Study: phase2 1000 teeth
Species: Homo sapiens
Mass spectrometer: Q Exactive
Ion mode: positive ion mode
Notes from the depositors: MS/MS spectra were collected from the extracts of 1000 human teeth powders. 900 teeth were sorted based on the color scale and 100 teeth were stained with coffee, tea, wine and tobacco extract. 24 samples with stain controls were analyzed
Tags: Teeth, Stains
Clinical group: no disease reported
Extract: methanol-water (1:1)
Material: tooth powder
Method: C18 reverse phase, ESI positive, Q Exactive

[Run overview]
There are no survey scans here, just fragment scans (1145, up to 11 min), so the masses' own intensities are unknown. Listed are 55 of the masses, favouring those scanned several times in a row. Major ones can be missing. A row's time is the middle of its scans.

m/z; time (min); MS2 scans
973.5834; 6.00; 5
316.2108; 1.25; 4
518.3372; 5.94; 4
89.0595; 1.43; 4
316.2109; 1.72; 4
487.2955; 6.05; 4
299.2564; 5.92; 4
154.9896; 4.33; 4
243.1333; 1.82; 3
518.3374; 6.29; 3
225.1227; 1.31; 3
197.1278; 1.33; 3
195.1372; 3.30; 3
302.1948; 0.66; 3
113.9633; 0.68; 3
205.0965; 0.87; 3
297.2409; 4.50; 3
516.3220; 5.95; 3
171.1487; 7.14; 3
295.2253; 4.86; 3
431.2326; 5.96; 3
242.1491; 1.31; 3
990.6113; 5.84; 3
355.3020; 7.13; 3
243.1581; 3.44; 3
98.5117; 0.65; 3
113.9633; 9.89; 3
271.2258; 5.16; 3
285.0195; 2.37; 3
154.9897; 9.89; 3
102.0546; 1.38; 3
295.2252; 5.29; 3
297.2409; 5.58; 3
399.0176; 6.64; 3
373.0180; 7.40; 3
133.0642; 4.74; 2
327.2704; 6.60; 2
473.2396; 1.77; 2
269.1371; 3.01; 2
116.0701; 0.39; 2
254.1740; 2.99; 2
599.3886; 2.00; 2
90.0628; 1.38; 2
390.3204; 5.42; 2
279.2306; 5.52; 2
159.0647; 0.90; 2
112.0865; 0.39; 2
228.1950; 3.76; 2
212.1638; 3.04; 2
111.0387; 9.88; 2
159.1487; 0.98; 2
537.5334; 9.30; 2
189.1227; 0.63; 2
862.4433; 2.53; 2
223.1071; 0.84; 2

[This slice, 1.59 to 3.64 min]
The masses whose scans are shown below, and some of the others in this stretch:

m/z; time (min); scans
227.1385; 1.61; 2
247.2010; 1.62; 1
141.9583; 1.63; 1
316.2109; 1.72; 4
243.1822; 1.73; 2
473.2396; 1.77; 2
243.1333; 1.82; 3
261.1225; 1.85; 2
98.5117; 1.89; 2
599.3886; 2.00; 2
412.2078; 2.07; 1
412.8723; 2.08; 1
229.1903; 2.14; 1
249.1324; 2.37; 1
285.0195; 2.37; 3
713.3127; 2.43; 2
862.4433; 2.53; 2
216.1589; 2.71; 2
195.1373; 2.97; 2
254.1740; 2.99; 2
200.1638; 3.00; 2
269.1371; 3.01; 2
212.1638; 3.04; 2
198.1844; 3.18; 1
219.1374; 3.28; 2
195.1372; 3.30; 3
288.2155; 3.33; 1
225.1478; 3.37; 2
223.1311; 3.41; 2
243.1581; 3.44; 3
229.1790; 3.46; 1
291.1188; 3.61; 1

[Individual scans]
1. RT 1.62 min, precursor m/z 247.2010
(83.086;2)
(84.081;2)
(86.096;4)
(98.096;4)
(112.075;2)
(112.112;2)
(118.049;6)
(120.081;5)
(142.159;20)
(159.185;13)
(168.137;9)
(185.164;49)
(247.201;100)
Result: Ion C12H27N2O3+, likely [M+H]+ of C12H26N2O3; structure open. Class: Carboxylic acids and derivatives.
Peak assignments: 86.096 C5H12N+; 98.096 C6H12N+; 118.049 C4H8NO3+; 120.081 C8H10N+; 142.159 C9H20N+; 159.185 C9H23N2+; 168.137 C10H18NO+; 185.164 C10H21N2O+; 247.201 C12H27N2O3+ (precursor)
Structure candidates for C12H26N2O3 [M+H]+, most likely first: 13% NCCCCCCCCCNC(=O)OCCO (in silico); 87% not listed

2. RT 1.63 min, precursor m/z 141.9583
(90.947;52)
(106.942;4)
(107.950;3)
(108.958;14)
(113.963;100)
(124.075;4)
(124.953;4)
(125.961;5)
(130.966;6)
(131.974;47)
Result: Likely inorganic or metal-containing ion.

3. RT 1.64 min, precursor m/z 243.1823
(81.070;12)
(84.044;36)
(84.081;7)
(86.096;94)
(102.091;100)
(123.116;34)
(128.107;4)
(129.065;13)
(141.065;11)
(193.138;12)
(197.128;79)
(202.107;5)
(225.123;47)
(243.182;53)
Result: Fragments with one fitting formula: 141.065 C6H9N2O2+, 129.065 C5H9N2O2+, 123.116 C9H15+, 102.091 C5H12NO+, 86.096 C5H12N+, 84.081 C5H10N+, 84.044 C4H6NO+, 81.070 C6H9+. Commonly read as 86.096 (leucine or isoleucine immonium), 84.044 (glutamate or glutamine fragment), though other structures fit.

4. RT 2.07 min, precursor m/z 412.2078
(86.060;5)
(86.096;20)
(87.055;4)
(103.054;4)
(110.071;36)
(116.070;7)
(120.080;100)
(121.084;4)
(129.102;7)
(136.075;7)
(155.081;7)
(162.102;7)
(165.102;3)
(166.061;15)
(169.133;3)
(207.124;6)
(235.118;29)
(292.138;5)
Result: Ranked ion formulas (unconfirmed): C20H26N7O3+, score 0.16. Fragments with one fitting formula: 162.102 C9H12N3+, 155.081 C7H11N2O2+, 136.075 C8H10NO+, 129.102 C6H13N2O+, 120.080 C8H10N+, 116.070 C5H10NO2+, 110.071 C5H8N3+, 86.096 C5H12N+. Commonly read as 120.080 (phenylalanine immonium), 110.071 (histidine immonium), though other structures fit.

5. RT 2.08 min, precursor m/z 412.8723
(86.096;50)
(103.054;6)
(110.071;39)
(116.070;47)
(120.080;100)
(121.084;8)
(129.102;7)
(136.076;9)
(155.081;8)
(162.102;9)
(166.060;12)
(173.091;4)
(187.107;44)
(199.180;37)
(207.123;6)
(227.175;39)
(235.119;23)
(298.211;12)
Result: Fragments with one fitting formula: 162.102 C9H12N3+, 155.081 C7H11N2O2+, 136.076 C8H10NO+, 129.102 C6H13N2O+, 120.080 C8H10N+, 116.070 C5H10NO2+, 110.071 C5H8N3+, 103.054 C8H7+, 86.096 C5H12N+. Commonly read as 120.080 (phenylalanine immonium), 110.071 (histidine immonium), 86.096 (leucine or isoleucine immonium), though other structures fit.

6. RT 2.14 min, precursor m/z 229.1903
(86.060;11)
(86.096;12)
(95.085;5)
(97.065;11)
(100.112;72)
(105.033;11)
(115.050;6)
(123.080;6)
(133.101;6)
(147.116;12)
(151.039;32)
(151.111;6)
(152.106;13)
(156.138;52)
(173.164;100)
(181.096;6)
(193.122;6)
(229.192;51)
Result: The ion is C12H25N2O2+. Class: Carboxylic acids and derivatives.
Peak assignments: 86.060 C4H8NO+; 86.096 C5H12N+; 95.085 C7H11+; 97.065 C6H9O+; 100.112 C6H14N+; 105.033 C7H5O+; 115.050 C4H7N2O2+; 123.080 C8H11O+; 133.101 C10H13+; 147.116 C11H15+; 151.111 C10H15O+; 152.106 C9H14NO+; 156.138 C9H18NO+; 173.164 C9H21N2O+; 229.192 C12H25N2O2+ (precursor)

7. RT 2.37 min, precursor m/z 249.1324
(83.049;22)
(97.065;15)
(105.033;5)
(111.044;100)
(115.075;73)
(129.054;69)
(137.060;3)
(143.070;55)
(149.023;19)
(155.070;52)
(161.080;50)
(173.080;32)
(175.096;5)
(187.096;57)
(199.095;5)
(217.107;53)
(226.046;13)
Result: Ion C11H21O6+, likely [M+H]+ of C11H20O6; structure open.
Peak assignments: 83.049 C5H7O+; 97.065 C6H9O+; 105.033 C7H5O+; 111.044 C6H7O2+; 115.075 C6H11O2+; 129.054 C6H9O3+; 143.070 C7H11O3+; 155.070 C8H11O3+; 161.080 C7H13O4+; 173.080 C8H13O4+; 175.096 C8H15O4+; 187.096 C9H15O4+; 199.095 C10H15O4+; 217.107 C10H17O5+
Structure candidates for C11H20O6 [M+H]+, most likely first: 13% 6-O-[2-(2-hydroxyethoxy)ethyl] 1-O-methyl hexanedioate, COC(=O)CCCCC(=O)OCCOCCO (in silico); 4% O=C(O)CCCCCC(=O)OCCOCCO (in silico); 83% not listed

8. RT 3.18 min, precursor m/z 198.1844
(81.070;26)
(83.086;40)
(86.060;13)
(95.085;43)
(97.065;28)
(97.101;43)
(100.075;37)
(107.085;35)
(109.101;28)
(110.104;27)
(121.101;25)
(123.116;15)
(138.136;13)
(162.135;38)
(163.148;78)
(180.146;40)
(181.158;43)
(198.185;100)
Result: The ion is C12H24NO+.
Peak assignments: 81.070 C6H9+; 83.086 C6H11+; 86.060 C4H8NO+; 95.085 C7H11+; 97.065 C6H9O+; 97.101 C7H13+; 100.075 C5H10NO+; 107.085 C8H11+; 109.101 C8H13+; 121.101 C9H13+; 123.116 C9H15+; 163.148 C12H19+; 181.158 C12H21O+; 198.185 C12H24NO+ (precursor)

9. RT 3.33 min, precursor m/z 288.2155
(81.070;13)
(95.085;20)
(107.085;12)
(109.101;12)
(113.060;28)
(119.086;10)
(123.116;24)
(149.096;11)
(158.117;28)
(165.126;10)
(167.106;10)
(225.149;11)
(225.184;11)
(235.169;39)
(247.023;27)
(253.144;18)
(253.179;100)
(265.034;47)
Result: The ion is C15H30NO4+.
Peak assignments: 81.070 C6H9+; 95.085 C7H11+; 107.085 C8H11+; 109.101 C8H13+; 113.060 C6H9O2+; 119.086 C9H11+; 123.116 C9H15+; 149.096 C10H13O+; 158.117 C8H16NO2+; 225.149 C13H21O3+; 225.184 C14H25O2+; 235.169 C15H23O2+; 253.179 C15H25O3+

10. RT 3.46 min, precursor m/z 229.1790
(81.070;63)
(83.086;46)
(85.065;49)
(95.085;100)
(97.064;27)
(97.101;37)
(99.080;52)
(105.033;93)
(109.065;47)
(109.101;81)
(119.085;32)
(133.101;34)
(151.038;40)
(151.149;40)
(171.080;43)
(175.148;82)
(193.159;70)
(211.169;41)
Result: The ion is C13H25O3+.
Peak assignments: 81.070 C6H9+; 83.086 C6H11+; 85.065 C5H9O+; 95.085 C7H11+; 97.064 C6H9O+; 97.101 C7H13+; 99.080 C6H11O+; 109.065 C7H9O+; 109.101 C8H13+; 119.085 C9H11+; 133.101 C10H13+; 151.149 C11H19+; 175.148 C13H19+; 193.159 C13H21O+; 211.169 C13H23O2+

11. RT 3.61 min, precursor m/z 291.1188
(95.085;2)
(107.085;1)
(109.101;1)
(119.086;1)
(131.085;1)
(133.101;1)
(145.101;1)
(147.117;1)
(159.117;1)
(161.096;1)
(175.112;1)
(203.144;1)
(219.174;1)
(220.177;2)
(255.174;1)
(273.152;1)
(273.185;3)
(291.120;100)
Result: Fragments with one fitting formula: 159.117 C12H15+, 147.117 C11H15+, 145.101 C11H13+, 133.101 C10H13+, 131.085 C10H11+, 119.086 C9H11+, 109.101 C8H13+, 107.085 C8H11+, 95.085 C7H11+.

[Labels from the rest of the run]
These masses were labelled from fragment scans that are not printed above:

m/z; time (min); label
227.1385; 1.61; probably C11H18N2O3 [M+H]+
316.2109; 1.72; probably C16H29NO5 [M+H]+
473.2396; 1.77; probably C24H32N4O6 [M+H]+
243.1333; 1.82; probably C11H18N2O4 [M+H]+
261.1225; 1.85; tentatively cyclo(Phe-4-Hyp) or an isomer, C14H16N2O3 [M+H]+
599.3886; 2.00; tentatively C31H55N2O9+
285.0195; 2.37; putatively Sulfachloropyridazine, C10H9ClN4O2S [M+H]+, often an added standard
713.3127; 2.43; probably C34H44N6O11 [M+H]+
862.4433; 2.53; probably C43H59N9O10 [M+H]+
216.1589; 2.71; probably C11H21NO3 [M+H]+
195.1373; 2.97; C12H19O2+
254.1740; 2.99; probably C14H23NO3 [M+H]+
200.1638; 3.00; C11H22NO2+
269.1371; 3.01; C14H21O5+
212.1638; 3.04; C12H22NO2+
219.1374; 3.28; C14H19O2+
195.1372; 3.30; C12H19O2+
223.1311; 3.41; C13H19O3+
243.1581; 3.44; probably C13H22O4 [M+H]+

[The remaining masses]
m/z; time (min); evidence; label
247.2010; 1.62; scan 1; probably C12H26N2O3 [M+H]+
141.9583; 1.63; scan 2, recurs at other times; probably an inorganic or metal-containing ion (perhaps background, or a peak's tail)
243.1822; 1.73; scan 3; unknown
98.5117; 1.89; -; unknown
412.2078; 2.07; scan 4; unknown
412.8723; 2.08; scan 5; unknown
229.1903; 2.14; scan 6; C12H25N2O2+
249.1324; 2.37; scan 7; probably C11H20O6 [M+H]+
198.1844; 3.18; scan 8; C12H24NO+
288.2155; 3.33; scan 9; C15H30NO4+
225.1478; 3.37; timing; probably [M+H-H2O]+ of the molecule that gives 243.1581 (C13H22O4)
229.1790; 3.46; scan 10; C13H25O3+
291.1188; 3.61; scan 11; unknown

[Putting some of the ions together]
- At 3.44 min, 2 masses probably come from one molecule, C13H22O4: 243.1581 [M+H]+ and 225.1478 [M+H-H2O]+.